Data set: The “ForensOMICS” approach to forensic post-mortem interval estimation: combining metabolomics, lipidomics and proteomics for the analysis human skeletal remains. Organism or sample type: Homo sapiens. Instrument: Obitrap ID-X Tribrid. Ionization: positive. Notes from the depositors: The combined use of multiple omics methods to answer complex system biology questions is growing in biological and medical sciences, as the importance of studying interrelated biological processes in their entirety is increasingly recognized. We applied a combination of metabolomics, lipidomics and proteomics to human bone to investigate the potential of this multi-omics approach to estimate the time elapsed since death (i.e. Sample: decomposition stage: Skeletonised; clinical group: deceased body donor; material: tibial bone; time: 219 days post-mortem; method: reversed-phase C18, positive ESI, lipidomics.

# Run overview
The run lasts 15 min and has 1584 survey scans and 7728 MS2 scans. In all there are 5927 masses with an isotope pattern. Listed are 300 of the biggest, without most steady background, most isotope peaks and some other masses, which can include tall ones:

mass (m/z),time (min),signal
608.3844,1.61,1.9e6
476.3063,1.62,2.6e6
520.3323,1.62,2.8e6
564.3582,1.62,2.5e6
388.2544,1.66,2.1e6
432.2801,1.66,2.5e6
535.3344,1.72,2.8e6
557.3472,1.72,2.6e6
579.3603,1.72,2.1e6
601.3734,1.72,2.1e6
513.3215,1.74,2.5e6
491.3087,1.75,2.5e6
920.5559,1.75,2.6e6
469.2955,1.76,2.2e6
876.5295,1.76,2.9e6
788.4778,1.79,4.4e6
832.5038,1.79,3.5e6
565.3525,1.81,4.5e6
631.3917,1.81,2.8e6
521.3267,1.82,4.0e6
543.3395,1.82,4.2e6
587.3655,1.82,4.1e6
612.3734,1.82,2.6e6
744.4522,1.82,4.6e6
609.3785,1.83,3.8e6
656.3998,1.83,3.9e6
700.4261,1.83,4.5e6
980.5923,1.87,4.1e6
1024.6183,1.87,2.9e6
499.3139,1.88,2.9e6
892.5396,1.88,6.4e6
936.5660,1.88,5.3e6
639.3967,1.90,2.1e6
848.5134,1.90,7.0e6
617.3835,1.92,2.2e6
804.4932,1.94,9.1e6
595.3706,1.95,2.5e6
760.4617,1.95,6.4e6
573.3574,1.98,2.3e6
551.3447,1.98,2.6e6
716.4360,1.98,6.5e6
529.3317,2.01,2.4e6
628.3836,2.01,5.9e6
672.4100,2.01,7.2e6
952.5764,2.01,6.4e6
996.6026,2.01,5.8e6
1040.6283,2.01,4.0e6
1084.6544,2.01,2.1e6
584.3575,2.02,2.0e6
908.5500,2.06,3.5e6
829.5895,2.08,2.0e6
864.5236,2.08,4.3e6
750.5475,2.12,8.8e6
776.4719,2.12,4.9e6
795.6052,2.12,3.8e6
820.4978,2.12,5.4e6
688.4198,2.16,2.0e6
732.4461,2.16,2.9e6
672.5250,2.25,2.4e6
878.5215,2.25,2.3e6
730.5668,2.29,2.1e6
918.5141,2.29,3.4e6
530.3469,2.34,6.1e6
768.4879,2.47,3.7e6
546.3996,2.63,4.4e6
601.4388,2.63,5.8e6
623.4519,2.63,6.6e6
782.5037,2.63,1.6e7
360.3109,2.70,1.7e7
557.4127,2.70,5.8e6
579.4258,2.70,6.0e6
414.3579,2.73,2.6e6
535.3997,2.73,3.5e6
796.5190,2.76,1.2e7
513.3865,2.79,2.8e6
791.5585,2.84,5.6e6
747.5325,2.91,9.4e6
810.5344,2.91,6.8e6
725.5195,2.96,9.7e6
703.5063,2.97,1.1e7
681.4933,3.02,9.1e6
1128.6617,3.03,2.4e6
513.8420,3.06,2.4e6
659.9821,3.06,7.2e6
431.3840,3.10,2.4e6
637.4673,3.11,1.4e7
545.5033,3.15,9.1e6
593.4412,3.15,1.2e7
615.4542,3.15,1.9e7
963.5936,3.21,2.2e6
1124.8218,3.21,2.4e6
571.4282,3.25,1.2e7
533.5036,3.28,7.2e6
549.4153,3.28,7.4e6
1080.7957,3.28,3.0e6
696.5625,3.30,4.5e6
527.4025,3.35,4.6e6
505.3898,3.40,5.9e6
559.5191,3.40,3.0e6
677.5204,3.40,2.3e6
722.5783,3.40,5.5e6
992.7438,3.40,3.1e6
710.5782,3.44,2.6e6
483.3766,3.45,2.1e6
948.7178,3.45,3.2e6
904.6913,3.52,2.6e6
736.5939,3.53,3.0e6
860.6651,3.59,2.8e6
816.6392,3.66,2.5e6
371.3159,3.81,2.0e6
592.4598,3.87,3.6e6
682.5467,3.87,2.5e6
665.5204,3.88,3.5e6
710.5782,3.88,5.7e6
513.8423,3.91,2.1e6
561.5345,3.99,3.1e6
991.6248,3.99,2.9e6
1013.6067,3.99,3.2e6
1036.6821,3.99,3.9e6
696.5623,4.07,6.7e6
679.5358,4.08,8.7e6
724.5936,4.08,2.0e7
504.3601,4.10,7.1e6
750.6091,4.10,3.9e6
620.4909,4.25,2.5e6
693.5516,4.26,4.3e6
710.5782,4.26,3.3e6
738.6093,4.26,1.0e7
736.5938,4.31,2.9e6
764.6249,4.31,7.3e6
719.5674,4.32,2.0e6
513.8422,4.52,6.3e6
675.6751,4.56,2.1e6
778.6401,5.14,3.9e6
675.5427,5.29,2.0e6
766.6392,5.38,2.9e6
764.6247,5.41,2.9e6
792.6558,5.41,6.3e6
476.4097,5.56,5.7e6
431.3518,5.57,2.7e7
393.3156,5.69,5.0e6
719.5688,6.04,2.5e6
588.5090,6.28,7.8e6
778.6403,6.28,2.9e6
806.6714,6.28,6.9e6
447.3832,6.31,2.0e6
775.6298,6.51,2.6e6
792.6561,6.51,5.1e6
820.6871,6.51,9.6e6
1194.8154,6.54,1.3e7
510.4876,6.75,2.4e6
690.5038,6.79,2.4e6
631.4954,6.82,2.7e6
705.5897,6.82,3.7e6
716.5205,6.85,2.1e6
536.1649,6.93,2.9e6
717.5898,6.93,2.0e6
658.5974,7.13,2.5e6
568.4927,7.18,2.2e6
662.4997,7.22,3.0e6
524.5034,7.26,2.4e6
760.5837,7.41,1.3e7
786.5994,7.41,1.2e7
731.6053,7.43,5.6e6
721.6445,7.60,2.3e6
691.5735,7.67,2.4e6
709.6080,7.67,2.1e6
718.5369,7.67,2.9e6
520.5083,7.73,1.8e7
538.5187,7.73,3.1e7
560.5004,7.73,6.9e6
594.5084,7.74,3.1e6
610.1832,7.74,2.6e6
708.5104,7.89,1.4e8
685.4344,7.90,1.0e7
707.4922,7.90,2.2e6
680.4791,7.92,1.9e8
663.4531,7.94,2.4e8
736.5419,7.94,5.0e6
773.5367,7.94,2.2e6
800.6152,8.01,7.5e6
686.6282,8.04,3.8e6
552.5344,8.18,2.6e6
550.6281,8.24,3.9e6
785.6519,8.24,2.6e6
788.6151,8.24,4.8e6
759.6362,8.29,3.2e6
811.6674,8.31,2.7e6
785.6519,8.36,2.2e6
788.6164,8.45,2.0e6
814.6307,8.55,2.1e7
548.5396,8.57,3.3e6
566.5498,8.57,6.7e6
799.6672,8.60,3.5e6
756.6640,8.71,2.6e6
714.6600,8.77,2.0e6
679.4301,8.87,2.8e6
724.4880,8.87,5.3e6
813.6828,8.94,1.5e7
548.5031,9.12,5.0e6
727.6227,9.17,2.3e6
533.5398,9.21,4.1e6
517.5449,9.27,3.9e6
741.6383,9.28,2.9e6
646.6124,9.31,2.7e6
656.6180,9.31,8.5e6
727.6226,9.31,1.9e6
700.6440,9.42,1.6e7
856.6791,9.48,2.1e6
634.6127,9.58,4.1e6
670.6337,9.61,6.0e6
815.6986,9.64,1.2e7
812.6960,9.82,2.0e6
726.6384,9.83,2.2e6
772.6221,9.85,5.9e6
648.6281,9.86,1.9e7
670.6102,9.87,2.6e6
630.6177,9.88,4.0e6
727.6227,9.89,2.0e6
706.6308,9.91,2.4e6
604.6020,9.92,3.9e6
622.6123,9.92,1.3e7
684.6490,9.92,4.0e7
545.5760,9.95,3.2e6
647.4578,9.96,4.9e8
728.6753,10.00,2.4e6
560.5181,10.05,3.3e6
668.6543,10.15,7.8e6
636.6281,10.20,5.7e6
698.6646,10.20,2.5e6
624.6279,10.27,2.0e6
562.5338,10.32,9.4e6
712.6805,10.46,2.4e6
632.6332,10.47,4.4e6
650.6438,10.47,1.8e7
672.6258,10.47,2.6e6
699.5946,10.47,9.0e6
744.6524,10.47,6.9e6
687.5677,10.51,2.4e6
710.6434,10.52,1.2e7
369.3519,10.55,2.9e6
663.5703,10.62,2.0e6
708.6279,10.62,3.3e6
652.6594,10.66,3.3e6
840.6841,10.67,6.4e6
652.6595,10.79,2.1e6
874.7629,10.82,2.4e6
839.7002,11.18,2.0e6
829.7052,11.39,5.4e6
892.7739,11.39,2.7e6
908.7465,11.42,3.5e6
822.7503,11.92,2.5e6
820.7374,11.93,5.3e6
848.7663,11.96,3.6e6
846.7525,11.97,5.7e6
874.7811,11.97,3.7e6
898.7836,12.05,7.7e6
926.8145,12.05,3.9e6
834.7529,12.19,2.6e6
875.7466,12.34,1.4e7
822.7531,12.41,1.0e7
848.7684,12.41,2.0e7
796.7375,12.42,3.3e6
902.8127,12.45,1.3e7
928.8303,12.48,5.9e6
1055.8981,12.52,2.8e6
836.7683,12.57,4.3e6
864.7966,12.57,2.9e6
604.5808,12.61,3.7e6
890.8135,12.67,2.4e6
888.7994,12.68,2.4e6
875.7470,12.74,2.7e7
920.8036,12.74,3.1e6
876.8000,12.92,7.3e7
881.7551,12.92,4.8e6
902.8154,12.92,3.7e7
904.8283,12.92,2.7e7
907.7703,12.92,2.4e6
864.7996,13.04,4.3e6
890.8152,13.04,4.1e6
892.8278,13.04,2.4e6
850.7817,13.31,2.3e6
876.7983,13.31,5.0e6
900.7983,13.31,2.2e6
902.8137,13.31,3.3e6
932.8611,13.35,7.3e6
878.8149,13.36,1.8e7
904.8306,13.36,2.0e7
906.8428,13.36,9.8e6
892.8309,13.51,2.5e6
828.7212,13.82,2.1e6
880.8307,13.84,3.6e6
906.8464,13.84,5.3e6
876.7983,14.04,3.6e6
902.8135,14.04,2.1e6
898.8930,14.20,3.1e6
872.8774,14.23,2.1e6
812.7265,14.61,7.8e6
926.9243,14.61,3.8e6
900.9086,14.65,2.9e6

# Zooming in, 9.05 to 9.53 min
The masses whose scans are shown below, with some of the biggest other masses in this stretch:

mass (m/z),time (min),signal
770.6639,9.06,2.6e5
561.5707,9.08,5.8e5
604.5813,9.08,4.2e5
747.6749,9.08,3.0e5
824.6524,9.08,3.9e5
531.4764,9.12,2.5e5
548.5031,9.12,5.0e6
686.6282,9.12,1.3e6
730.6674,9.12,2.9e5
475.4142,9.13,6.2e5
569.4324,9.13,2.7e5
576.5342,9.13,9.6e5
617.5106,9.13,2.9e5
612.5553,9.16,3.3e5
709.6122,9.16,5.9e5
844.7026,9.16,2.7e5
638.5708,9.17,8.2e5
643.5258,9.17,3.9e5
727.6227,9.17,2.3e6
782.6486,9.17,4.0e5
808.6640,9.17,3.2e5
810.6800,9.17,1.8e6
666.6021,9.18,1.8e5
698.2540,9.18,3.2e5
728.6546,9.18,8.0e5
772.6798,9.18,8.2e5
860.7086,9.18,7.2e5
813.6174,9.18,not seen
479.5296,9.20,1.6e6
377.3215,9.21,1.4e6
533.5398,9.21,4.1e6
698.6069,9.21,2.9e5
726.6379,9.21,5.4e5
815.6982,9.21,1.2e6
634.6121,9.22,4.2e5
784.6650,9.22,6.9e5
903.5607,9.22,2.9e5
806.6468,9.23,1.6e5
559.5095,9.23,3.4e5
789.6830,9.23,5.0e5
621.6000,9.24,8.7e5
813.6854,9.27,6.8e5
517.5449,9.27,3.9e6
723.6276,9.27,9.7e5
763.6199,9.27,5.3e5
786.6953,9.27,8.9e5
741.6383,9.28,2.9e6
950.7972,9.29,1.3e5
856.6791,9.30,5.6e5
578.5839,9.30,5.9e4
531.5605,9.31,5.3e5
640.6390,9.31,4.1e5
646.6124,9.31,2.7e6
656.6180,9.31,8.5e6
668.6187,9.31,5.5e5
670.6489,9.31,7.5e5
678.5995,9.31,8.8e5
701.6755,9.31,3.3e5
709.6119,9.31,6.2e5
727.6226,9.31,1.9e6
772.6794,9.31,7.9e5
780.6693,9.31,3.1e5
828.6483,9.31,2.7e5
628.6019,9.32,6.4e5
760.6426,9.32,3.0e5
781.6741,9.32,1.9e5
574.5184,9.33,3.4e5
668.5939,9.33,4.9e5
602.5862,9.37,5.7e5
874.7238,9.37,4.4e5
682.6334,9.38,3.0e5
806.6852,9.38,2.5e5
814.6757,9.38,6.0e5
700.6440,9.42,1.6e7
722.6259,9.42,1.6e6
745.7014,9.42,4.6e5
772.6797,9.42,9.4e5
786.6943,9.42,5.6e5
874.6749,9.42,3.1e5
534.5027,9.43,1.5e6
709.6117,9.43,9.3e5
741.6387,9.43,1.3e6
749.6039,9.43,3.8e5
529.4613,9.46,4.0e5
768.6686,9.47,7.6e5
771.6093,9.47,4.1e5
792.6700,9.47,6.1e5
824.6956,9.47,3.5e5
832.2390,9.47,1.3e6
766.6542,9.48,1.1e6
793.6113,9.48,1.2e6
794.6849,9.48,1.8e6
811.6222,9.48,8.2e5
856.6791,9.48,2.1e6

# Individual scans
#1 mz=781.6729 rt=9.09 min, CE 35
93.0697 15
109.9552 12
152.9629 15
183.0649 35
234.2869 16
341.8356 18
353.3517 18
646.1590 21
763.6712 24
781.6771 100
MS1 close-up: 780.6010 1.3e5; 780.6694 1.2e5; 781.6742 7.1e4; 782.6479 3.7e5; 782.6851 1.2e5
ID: Tentative composition C47H90NO7+. What was isolated is the M+1 isotope of that ion.

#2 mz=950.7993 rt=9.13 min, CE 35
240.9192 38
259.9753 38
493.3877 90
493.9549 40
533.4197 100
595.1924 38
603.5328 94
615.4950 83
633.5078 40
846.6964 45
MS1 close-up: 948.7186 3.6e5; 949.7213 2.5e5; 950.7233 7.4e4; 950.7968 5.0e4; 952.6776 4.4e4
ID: Tentative composition C57H108NO9+. This scan alone may not settle the call. Some main peaks are unassigned, so the spectrum may be mixed. The spectrum may be mixed.

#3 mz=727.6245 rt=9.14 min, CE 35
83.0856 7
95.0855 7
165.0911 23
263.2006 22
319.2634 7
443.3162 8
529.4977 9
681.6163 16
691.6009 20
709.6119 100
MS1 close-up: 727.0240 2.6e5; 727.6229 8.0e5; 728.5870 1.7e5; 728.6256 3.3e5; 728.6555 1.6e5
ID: Tentative composition C47H83O5+. This scan alone may not settle the call. Confidence 0.73.
Fragment ions:
m/z 83.0856 C6H11+
m/z 95.0855 C7H11+
m/z 165.0911 C10H13O2+
m/z 263.2006 C17H27O2+
m/z 319.2634 C21H35O2+
m/z 529.4977 C36H65O2+
m/z 681.6163 C46H81O3+ (CH2O2 lost)
m/z 691.6009 C47H79O3+ (2 H2O lost)
m/z 709.6119 C47H81O4+ (H2O lost)

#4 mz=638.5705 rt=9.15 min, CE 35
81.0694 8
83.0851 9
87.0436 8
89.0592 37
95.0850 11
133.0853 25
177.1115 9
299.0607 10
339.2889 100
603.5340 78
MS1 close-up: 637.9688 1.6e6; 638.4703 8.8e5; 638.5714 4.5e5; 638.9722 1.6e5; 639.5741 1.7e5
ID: Tentative composition C39H76NO5+.
Fragment ions:
m/z 81.0694 C6H9+
m/z 83.0851 C6H11+
m/z 87.0436 C4H7O2+
m/z 95.0850 C7H11+
m/z 339.2889 C21H39O3+
m/z 603.5340 C39H71O4+ (H2O + NH3 lost)

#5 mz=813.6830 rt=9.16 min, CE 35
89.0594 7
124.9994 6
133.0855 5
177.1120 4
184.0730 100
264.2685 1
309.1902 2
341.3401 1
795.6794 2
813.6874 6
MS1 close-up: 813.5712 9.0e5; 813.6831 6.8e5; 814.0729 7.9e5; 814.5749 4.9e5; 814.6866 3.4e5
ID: [M+H]+ of SM 42:2;O2, C47H93N2O6P. Confidence 0.97.
Fragment ions:
m/z 124.9994 C2H6O4P+
m/z 184.0730 C5H15NO4P+
m/z 813.6874 precursor

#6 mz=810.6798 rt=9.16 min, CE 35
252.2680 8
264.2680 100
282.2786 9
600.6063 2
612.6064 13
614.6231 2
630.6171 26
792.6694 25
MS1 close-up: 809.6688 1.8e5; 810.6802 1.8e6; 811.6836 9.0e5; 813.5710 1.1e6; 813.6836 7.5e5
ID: Lipid: HexCer 18:1;O2/24:1 (C48H91NO8, [M+H]+).
Fragment ions:
m/z 252.2680 C17H34N+
m/z 264.2680 C18H34N+
m/z 282.2786 C18H36NO+
m/z 612.6064 C42H78NO+
m/z 630.6171 C42H80NO2+
m/z 792.6694 C48H90NO7+ (H2O lost)

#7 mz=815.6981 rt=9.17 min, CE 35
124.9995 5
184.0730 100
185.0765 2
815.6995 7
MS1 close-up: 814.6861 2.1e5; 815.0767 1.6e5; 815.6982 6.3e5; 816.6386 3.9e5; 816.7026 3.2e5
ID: C47H96N2O6P+; most likely C47H95N2O6P as [M+H]+. No structure assigned. Confidence 0.95. Likely class: Sphingolipids.
Fragment ions:
m/z 124.9995 C2H6O4P+
m/z 184.0730 C5H15NO4P+
m/z 815.6995 precursor

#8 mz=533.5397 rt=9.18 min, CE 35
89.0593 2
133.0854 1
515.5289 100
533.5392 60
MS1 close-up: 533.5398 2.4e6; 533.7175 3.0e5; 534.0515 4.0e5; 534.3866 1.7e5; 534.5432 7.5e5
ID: Composition C35H69N2O+; not identified further. Confidence 0.99. Likely class: Fatty Acyls.
Fragment ions:
m/z 515.5289 C35H67N2+ (H2O lost)
m/z 533.5392 precursor

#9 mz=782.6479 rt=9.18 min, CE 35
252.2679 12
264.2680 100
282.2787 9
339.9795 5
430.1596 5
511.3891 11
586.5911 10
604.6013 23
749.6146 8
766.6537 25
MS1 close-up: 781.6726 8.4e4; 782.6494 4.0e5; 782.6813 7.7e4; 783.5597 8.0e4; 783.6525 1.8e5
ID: hexosylceramide; HexCer 18:1;O2/22:1; C46H87NO8; [M+H]+. Double-bond positions are not determined.
Fragment ions:
m/z 252.2679 C17H34N+
m/z 264.2680 C18H34N+
m/z 282.2787 C18H36NO+
m/z 586.5911 C40H76NO+
m/z 604.6013 C40H78NO2+

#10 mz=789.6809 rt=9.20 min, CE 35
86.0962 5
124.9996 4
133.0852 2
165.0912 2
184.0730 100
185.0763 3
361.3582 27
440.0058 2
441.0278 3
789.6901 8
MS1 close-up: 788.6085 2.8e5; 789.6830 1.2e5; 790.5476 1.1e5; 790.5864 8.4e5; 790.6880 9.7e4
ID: SM 40:0;O2, C45H93N2O6P, [M+H]+; sphingomyelin by its class-specific fragments. Sum composition; the individual chains are not resolved.
Fragment ions:
m/z 86.0962 C5H12N+
m/z 184.0730 C5H15NO4P+
m/z 789.6901 precursor

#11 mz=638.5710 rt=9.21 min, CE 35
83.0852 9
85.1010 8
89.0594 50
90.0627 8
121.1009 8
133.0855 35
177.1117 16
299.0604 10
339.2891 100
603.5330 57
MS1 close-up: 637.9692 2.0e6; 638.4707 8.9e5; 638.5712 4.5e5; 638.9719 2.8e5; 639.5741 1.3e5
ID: C39H76NO5+; most likely C39H72O5 as [M+NH4]+. No structure assigned. Confidence 0.97. Likely class: Glycerolipids.
Fragment ions:
m/z 83.0852 C6H11+
m/z 85.1010 C6H13+
m/z 121.1009 C9H13+
m/z 339.2891 C21H39O3+
m/z 603.5330 C39H71O4+ (H2O + NH3 lost)

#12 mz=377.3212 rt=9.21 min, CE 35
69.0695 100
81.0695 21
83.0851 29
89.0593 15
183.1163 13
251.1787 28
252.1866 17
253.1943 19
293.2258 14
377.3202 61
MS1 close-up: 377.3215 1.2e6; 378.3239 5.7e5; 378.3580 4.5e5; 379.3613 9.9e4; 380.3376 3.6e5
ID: Composition C28H41+; not identified further. Confidence 1.00. Likely class: Steroids and steroid derivatives.
Fragment ions:
m/z 69.0695 C5H9+
m/z 81.0695 C6H9+
m/z 83.0851 C6H11+
m/z 183.1163 C14H15+
m/z 251.1787 C19H23+
m/z 252.1866 C19H24+•
m/z 253.1943 C19H25+
m/z 293.2258 C22H29+ (C6H12 lost)
m/z 377.3202 precursor

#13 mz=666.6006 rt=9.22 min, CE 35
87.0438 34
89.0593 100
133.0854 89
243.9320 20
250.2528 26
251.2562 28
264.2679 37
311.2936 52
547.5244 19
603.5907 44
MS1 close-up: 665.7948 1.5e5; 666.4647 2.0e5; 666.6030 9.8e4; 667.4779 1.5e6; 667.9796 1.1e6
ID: Composition C41H80NO5+; not identified further. This scan alone may not settle the call. Confidence 0.95. The spectrum may be mixed.
Fragment ions:
m/z 87.0438 C4H7O2+
m/z 250.2528 C17H32N+
m/z 264.2679 C18H34N+
m/z 311.2936 C20H39O2+

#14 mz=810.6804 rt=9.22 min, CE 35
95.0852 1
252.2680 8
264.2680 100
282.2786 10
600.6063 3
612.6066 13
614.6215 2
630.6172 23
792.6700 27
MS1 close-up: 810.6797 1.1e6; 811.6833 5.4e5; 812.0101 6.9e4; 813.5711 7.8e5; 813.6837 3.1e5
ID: HexCer 18:1;O2/24:1, C48H91NO8, [M+H]+; hexosylceramide by its class-specific fragments.
Fragment ions:
m/z 252.2680 C17H34N+
m/z 264.2680 C18H34N+
m/z 282.2786 C18H36NO+
m/z 612.6066 C42H78NO+
m/z 630.6172 C42H80NO2+
m/z 792.6700 C48H90NO7+ (H2O lost)

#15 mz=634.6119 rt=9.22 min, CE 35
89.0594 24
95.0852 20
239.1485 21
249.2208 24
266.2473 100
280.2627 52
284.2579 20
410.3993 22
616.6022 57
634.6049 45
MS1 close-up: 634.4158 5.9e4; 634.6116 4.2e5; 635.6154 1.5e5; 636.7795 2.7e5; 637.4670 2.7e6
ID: Composition C41H80NO3+; not identified further. Confidence 0.98. Likely class: Sphingolipids.
Fragment ions:
m/z 95.0852 C7H11+
m/z 249.2208 C17H29O+
m/z 266.2473 C17H32NO+
m/z 280.2627 C18H34NO+
m/z 284.2579 C17H34NO2+
m/z 410.3993 C26H52NO2+
m/z 616.6022 C41H78NO2+ (H2O lost)
m/z 634.6049 precursor

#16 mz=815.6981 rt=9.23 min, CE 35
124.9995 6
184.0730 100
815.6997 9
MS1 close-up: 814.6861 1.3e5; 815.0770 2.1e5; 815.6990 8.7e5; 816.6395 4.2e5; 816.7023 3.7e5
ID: C47H96N2O6P+; most likely C47H95N2O6P as [M+H]+. No structure assigned. Confidence 0.93. Likely class: Sphingolipids.
Fragment ions:
m/z 124.9995 C2H6O4P+
m/z 184.0730 C5H15NO4P+
m/z 815.6997 precursor

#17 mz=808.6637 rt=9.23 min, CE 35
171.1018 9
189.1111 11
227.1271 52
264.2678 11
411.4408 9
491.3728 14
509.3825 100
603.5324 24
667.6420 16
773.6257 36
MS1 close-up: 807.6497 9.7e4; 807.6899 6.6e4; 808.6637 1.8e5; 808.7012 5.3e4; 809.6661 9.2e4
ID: Tentative composition C48H90NO8+.
Fragment ions:
m/z 171.1018 C9H15O3+
m/z 189.1111 C9H17O4+
m/z 227.1271 C12H19O4+
m/z 264.2678 C18H34N+
m/z 491.3728 C30H51O5+
m/z 509.3825 C30H53O6+
m/z 603.5324 C39H71O4+
m/z 773.6257 C48H85O7+ (H2O + NH3 lost)

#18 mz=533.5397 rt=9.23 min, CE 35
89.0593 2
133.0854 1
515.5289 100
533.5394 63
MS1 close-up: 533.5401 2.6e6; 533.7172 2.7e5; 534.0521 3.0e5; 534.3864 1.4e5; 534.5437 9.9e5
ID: Composition C35H69N2O+; not identified further. Confidence 0.99. Likely class: Fatty Acyls.
Fragment ions:
m/z 515.5289 C35H67N2+ (H2O lost)
m/z 533.5394 precursor

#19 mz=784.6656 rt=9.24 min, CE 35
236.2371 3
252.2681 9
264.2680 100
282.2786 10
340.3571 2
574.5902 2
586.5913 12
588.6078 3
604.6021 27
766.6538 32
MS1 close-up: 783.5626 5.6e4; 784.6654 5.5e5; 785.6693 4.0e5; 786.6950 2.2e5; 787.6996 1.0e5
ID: [M+H]+ of HexCer 18:1;O2/22:0, C46H89NO8 (rule-based lipid annotation).
Fragment ions:
m/z 252.2681 C17H34N+
m/z 264.2680 C18H34N+
m/z 282.2786 C18H36NO+
m/z 586.5913 C40H76NO+
m/z 604.6021 C40H78NO2+
m/z 766.6538 C46H88NO7+ (H2O lost)

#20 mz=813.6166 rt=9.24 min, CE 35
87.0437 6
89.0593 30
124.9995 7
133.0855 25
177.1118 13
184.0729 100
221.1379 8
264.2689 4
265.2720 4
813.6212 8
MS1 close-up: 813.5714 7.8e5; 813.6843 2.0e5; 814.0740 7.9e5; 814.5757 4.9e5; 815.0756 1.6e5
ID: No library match. No formula scored well. Fragments with one fitting formula: 89.0593 C4H9O2+, 87.0437 C4H7O2+. Often a marker: 89.0593 (polyethylene glycol unit); isomers are possible.

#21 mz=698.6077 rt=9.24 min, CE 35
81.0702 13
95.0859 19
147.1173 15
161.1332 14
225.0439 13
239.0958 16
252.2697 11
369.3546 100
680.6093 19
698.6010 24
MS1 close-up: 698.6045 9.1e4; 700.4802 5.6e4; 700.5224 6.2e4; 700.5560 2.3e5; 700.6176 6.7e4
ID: Tentative composition C45H80NO4+. This scan alone may not settle the call.

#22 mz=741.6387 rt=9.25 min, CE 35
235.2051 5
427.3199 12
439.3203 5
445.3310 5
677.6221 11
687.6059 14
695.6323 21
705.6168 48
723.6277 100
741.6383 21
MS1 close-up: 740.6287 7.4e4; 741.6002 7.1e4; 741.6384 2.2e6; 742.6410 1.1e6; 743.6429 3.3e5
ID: Tentative composition C48H85O5+. Confidence 0.58.
Fragment ions:
m/z 235.2051 C16H27O+
m/z 427.3199 C28H43O3+
m/z 445.3310 C28H45O4+
m/z 677.6221 C47H81O2+ (CH2O2 + H2O lost)
m/z 687.6059 C48H79O2+ (3 H2O lost)
m/z 695.6323 C47H83O3+ (CH2O2 lost)
m/z 705.6168 C48H81O3+ (2 H2O lost)
m/z 723.6277 C48H83O4+ (H2O lost)
m/z 741.6383 precursor

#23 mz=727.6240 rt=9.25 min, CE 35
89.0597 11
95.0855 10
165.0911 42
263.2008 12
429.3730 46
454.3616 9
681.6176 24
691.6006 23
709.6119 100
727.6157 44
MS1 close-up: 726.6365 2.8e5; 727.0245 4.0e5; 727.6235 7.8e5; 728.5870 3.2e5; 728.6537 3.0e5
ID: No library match. Tentative formulas, best first: C47H83O5+, score 0.84. If right, neutral C47H82O5, [M+H]+. Assuming C47H83O5+: fragment formulas: 709.6119 C47H81O4+, 691.6006 C47H79O3+, 681.6176 C46H81O3+, 429.3730 C29H49O2+, 263.2008 C17H27O2+, 165.0911 C10H13O2+, 95.0855 C7H11+. Losses from the precursor: H2O to 709.6119, 2 H2O to 691.6006, CH2O2 to 681.6176.

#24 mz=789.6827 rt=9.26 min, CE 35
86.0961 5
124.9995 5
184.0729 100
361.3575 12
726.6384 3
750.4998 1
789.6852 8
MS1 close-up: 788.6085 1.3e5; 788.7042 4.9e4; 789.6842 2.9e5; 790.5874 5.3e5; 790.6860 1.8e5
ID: Level 3: SM 40:0;O2 | C45H93N2O6P | [M+H]+. Sum composition; the individual chains are not resolved.
Fragment ions:
m/z 86.0961 C5H12N+
m/z 124.9995 C2H6O4P+
m/z 184.0729 C5H15NO4P+
m/z 789.6852 precursor

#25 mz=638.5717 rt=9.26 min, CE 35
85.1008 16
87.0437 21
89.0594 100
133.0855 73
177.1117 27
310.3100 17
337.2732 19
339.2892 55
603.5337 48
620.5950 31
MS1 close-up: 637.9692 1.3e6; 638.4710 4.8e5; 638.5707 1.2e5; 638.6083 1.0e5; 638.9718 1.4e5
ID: C39H76NO5+; most likely C39H72O5 as [M+NH4]+. No structure assigned. Confidence 0.96. Likely class: Glycerolipids.
Fragment ions:
m/z 85.1008 C6H13+
m/z 87.0437 C4H7O2+
m/z 310.3100 C20H40NO+
m/z 337.2732 C21H37O3+
m/z 339.2892 C21H39O3+
m/z 603.5337 C39H71O4+ (H2O + NH3 lost)

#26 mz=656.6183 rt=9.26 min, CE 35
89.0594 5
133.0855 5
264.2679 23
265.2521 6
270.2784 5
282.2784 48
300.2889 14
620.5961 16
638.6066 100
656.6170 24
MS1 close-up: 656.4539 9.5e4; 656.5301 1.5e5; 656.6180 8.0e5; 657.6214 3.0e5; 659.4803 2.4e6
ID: A weak lead: Cer 40:0;O4, C40H81NO5, [M+H]+. Confidence 0.54.
Fragment ions:
m/z 264.2679 C18H34N+
m/z 265.2521 C18H33O+
m/z 270.2784 C17H36NO+
m/z 282.2784 C18H36NO+
m/z 300.2889 C18H38NO2+
m/z 620.5961 C40H78NO3+ (2 H2O lost)
m/z 638.6066 C40H80NO4+ (H2O lost)
m/z 656.6170 precursor

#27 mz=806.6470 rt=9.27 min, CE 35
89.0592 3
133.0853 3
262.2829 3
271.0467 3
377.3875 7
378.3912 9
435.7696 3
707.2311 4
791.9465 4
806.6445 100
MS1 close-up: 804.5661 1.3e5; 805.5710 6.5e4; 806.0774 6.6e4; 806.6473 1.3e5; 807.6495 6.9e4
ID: Appears at about the same time as scan 19, and together they fit one molecule, C46H89NO8, as [M+H]+ there and [M+Na]+ here. The ion is then C46H89NNaO8+.

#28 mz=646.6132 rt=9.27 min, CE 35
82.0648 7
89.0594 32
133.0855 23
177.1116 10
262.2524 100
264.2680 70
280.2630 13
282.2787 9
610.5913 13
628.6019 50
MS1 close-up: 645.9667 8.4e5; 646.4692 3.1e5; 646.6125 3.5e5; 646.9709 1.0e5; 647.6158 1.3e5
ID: [M+H]+ of Cer 42:3;O2, C42H79NO3. Confidence 0.95.
Fragment ions:
m/z 82.0648 C5H8N+
m/z 262.2524 C18H32N+
m/z 264.2680 C18H34N+
m/z 280.2630 C18H34NO+
m/z 282.2787 C18H36NO+
m/z 610.5913 C42H76NO+ (2 H2O lost)
m/z 628.6019 C42H78NO2+ (H2O lost)

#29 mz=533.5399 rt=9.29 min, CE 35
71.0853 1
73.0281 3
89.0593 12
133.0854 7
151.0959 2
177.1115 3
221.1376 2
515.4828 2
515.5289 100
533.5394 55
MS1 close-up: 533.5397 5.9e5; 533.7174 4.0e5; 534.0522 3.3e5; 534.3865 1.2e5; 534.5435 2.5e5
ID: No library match. Tentative formulas, best first: C35H69N2O+, score 0.72. If right, neutral C35H68N2O, [M+H]+. Losses from the precursor: H2O to 515.5289. The spectrum may be mixed.

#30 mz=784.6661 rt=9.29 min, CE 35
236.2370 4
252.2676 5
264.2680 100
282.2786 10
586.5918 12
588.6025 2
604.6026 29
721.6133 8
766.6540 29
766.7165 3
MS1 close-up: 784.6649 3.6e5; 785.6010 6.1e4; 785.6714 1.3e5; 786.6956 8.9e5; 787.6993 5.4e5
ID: Fragments are those of a hexosylceramide. Mass fits HexCer 18:1;O2/22:0, C46H89NO8, as [M+H]+. Double-bond positions are not determined.
Fragment ions:
m/z 236.2370 C16H30N+
m/z 252.2676 C17H34N+
m/z 264.2680 C18H34N+
m/z 282.2786 C18H36NO+
m/z 586.5918 C40H76NO+
m/z 604.6026 C40H78NO2+
m/z 766.6540 C46H88NO7+ (H2O lost)

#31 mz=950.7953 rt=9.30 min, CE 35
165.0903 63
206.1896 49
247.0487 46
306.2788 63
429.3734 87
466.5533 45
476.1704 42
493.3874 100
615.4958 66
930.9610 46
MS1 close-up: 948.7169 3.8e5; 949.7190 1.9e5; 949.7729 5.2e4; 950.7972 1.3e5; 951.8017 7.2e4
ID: Tentative composition C57H109NO7P+. This scan alone may not settle the call.

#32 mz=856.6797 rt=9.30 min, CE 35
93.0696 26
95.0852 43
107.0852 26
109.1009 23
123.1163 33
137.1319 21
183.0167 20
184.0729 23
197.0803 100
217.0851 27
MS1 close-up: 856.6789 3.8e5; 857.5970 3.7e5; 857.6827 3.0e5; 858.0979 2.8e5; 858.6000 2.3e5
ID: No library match. No formula scored well. Fragments with one fitting formula: 137.1319 C10H17+, 123.1163 C9H15+, 109.1009 C8H13+, 107.0852 C8H11+, 95.0852 C7H11+, 93.0696 C7H9+.

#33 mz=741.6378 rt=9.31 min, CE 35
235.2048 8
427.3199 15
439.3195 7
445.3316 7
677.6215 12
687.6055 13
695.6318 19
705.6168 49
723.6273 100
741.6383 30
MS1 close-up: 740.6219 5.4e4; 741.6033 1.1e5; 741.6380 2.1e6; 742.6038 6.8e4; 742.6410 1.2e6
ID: Tentative composition C48H85O5+. Confidence 0.58.
Fragment ions:
m/z 235.2048 C16H27O+
m/z 427.3199 C28H43O3+
m/z 445.3316 C28H45O4+
m/z 677.6215 C47H81O2+ (CH2O2 + H2O lost)
m/z 687.6055 C48H79O2+ (3 H2O lost)
m/z 695.6318 C47H83O3+ (CH2O2 lost)
m/z 705.6168 C48H81O3+ (2 H2O lost)
m/z 723.6273 C48H83O4+ (H2O lost)
m/z 741.6383 precursor

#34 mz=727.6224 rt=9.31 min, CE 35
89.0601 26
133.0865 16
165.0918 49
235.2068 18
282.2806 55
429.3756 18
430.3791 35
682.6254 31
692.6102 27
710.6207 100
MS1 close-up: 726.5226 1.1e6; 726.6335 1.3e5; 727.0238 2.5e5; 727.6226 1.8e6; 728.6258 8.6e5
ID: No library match. No formula scored well. Fragments with one fitting formula: 89.0601 C4H9O2+. Often a marker: 89.0601 (polyethylene glycol unit); isomers are possible.

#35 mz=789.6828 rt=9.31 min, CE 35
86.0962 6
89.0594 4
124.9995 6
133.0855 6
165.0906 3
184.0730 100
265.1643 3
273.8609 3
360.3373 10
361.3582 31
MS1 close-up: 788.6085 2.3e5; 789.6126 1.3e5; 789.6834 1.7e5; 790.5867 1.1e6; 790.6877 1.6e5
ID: sphingomyelin; SM 40:0;O2; C45H93N2O6P; [M+H]+.
Fragment ions:
m/z 86.0962 C5H12N+
m/z 124.9995 C2H6O4P+
m/z 184.0730 C5H15NO4P+

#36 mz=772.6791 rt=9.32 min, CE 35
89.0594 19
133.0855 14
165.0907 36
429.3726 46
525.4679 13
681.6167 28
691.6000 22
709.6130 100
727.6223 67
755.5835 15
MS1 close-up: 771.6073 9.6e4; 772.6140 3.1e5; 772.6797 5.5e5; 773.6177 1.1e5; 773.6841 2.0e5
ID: C49H90NO5+; most likely C49H86O5 as [M+NH4]+. No structure assigned. Confidence 0.79.
Fragment ions:
m/z 165.0907 C10H13O2+
m/z 429.3726 C29H49O2+
m/z 681.6167 C46H81O3+ (C3H9NO2 lost)
m/z 691.6000 C47H79O3+
m/z 709.6130 C47H81O4+
m/z 727.6223 C47H83O5+ (C2H7N lost)

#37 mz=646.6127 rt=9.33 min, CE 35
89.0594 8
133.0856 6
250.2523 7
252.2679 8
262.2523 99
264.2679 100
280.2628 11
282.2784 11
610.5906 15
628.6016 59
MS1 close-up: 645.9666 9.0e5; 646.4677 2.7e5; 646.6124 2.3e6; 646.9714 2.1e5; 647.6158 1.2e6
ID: ceramide; Cer 42:3;O2; C42H79NO3; [M+H]+.
Fragment ions:
m/z 250.2523 C17H32N+
m/z 252.2679 C17H34N+
m/z 262.2523 C18H32N+
m/z 264.2679 C18H34N+
m/z 280.2628 C18H34NO+
m/z 282.2784 C18H36NO+
m/z 610.5906 C42H76NO+ (2 H2O lost)
m/z 628.6016 C42H78NO2+ (H2O lost)

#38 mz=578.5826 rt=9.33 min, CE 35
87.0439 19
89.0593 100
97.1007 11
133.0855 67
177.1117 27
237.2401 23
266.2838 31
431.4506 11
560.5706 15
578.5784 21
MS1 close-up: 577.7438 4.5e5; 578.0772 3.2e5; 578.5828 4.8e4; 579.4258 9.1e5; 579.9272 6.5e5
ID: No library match. No formula scored well. Fragments with one fitting formula: 97.1007 C7H13+, 89.0593 C4H9O2+, 87.0439 C4H7O2+. Often a marker: 89.0593 (polyethylene glycol unit); isomers are possible. The spectrum may be mixed.

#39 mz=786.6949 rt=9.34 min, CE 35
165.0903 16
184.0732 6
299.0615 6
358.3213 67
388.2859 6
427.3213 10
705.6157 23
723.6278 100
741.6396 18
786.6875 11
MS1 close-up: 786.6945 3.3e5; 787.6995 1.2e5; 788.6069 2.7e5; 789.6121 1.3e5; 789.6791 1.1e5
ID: Composition C50H92NO5+; not identified further. This scan alone may not settle the call. Confidence 0.92.
Fragment ions:
m/z 165.0903 C10H13O2+
m/z 358.3213 C25H42O+•
m/z 705.6157 C48H81O3+
m/z 723.6278 C48H83O4+
m/z 741.6396 C48H85O5+ (C2H7N lost)
m/z 786.6875 precursor

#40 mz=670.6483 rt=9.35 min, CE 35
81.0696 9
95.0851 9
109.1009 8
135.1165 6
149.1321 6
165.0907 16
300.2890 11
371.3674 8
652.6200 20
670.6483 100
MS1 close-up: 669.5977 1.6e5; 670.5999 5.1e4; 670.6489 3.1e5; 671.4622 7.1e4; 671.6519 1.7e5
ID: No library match. No formula scored well. Fragments with one fitting formula: 165.0907 C10H13O2+, 149.1321 C11H17+, 135.1165 C10H15+, 109.1009 C8H13+, 95.0851 C7H11+, 81.0696 C6H9+.

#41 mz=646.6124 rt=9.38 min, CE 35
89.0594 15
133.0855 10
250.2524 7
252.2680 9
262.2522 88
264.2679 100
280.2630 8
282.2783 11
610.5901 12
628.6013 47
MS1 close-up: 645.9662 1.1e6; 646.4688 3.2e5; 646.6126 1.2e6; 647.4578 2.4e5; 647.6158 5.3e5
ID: [M+H]+ of Cer 42:3;O2, C42H79NO3. Confidence 0.98.
Fragment ions:
m/z 250.2524 C17H32N+
m/z 252.2680 C17H34N+
m/z 262.2522 C18H32N+
m/z 264.2679 C18H34N+
m/z 280.2630 C18H34NO+
m/z 282.2783 C18H36NO+
m/z 610.5901 C42H76NO+ (2 H2O lost)
m/z 628.6013 C42H78NO2+ (H2O lost)

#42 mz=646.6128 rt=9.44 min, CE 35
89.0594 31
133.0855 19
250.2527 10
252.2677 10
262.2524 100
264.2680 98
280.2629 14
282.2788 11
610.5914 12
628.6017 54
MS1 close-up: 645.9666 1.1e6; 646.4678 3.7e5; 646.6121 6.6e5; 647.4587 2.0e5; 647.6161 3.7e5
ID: [M+H]+ of Cer 42:3;O2, C42H79NO3. Confidence 0.96.
Fragment ions:
m/z 250.2527 C17H32N+
m/z 252.2677 C17H34N+
m/z 262.2524 C18H32N+
m/z 264.2680 C18H34N+
m/z 280.2629 C18H34NO+
m/z 282.2788 C18H36NO+
m/z 610.5914 C42H76NO+ (2 H2O lost)
m/z 628.6017 C42H78NO2+ (H2O lost)

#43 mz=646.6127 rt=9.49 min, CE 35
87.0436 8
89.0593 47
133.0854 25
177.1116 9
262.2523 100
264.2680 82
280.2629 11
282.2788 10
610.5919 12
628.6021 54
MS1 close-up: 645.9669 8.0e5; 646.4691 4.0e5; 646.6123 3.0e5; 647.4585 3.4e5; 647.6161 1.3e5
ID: [M+H]+ of Cer 42:3;O2, C42H79NO3. Confidence 0.95.
Fragment ions:
m/z 87.0436 C4H7O2+
m/z 262.2523 C18H32N+
m/z 264.2680 C18H34N+
m/z 280.2629 C18H34NO+
m/z 282.2788 C18H36NO+
m/z 610.5919 C42H76NO+ (2 H2O lost)
m/z 628.6021 C42H78NO2+ (H2O lost)

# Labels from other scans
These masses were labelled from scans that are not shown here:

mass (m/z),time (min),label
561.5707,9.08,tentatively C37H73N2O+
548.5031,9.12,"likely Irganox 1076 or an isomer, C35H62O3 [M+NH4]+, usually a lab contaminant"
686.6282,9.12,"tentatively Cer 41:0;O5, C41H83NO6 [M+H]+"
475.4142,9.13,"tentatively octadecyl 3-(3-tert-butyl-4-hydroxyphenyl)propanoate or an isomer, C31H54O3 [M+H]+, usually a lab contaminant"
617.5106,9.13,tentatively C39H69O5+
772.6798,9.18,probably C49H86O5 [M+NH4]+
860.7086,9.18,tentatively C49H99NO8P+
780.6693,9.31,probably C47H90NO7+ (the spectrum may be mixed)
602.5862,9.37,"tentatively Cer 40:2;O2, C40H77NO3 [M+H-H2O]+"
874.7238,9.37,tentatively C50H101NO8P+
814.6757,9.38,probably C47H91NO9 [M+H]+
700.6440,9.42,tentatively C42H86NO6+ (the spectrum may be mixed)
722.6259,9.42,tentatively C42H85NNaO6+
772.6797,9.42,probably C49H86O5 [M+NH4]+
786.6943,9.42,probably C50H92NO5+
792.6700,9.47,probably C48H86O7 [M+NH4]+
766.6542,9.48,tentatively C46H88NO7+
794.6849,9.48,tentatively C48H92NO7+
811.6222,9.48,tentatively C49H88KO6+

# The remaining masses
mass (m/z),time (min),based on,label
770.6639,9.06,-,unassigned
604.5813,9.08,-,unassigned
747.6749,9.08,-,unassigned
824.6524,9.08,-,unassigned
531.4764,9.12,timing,"probably [M+H]+ of the molecule that gives 548.5031 (likely Irganox 1076 or an isomer), usually a lab contaminant"
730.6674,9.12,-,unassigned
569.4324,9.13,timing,"probably [M+K]+ of the molecule that gives 548.5031 (likely Irganox 1076 or an isomer), usually a lab contaminant"
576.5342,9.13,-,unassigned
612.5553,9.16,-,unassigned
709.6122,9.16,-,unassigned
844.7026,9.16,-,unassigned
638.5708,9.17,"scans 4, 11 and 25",probably C39H72O5 [M+NH4]+
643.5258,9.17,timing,probably [M+Na]+ of the molecule that gives 638.5708 (C39H72O5)
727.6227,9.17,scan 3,tentatively C47H83O5+
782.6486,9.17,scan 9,"HexCer 18:1;O2/22:1, C46H87NO8 [M+H]+"
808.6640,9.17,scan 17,tentatively C48H90NO8+
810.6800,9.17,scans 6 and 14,"HexCer 18:1;O2/24:1, C48H91NO8 [M+H]+"
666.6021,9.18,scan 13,probably C41H80NO5+ (the spectrum may be mixed)
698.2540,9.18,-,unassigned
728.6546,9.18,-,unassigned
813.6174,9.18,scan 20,unassigned
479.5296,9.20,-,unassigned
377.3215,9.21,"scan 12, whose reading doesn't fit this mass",unassigned
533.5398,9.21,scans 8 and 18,C35H69N2O+
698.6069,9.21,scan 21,tentatively C45H80NO4+
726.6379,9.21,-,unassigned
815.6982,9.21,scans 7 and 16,probably C47H95N2O6P [M+H]+
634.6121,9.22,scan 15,C41H80NO3+
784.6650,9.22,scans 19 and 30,"HexCer 18:1;O2/22:0, C46H89NO8 [M+H]+"
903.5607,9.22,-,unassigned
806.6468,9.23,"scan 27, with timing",probably [M+Na]+ of the molecule that gives 784.6650 (HexCer 18:1;O2/22:0)
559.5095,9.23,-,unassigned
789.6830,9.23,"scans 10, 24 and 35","SM 40:0;O2, C45H93N2O6P [M+H]+"
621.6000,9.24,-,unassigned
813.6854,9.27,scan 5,"SM 42:2;O2, C47H93N2O6P [M+H]+"
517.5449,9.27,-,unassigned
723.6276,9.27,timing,probably [M+H-H2O]+ of the molecule that gives 741.6383 (tentatively C48H84O5)
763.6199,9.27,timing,probably [M+Na]+ of the molecule that gives 741.6383 (tentatively C48H84O5)
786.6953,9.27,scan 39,probably C50H92NO5+
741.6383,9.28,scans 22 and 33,"tentatively C48H85O5+, which with 763.6199 and 723.6276 fits [M+H]+ of C48H84O5"
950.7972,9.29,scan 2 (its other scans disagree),tentatively C57H108NO9+ (the spectrum may be mixed)
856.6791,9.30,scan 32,unassigned
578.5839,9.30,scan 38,unassigned
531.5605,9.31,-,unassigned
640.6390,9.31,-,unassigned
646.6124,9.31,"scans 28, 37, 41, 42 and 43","Cer 42:3;O2, C42H79NO3 [M+H]+"
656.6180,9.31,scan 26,"tentatively Cer 40:0;O4, C40H81NO5 [M+H]+"
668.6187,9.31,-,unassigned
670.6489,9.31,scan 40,unassigned
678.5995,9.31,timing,probably [M+Na]+ of the molecule that gives 656.6180 (tentatively Cer 40:0;O4)
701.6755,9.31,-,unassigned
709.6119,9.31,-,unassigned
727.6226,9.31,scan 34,unassigned
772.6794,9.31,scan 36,probably C49H86O5 [M+NH4]+
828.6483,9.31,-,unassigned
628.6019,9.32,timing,probably [M+H-H2O]+ of the molecule that gives 646.6124 (Cer 42:3;O2)
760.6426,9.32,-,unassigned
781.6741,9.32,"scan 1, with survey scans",probably an isotope peak of 780.6693
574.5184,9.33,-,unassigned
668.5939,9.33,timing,probably [M+Na]+ of the molecule that gives 646.6124 (Cer 42:3;O2)
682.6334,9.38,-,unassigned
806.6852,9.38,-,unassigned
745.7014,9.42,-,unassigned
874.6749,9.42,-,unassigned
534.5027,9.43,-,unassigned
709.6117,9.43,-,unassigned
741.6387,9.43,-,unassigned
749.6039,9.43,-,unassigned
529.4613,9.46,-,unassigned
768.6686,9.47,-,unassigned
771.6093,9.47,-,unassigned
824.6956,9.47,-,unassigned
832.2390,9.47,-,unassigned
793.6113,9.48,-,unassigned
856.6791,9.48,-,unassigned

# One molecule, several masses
- At 9.12 min, 3 masses probably come from one molecule, likely Irganox 1076 or an isomer (C35H62O3), usually a lab contaminant: 548.5031 [M+NH4]+, 531.4764 [M+H]+ and 569.4324 [M+K]+.
- At 9.17 min, 2 masses probably come from one molecule, C39H72O5: 638.5708 [M+NH4]+ and 643.5258 [M+Na]+.
- At 9.22 min, 2 masses probably come from one molecule, HexCer 18:1;O2/22:0 (C46H89NO8): 784.6650 [M+H]+ and 806.6468 [M+Na]+.
- At 9.28 min, 3 masses probably come from one molecule, C48H84O5: 741.6383 [M+H]+, 763.6199 [M+Na]+ and 723.6276 [M+H-H2O]+.
- At 9.31 min, 3 masses probably come from one molecule, Cer 42:3;O2 (C42H79NO3): 646.6124 [M+H]+, 668.5939 [M+Na]+ and 628.6019 [M+H-H2O]+.
- At 9.31 min, 2 masses probably come from one molecule, tentatively Cer 40:0;O4 (C40H81NO5): 656.6180 [M+H]+ and 678.5995 [M+Na]+.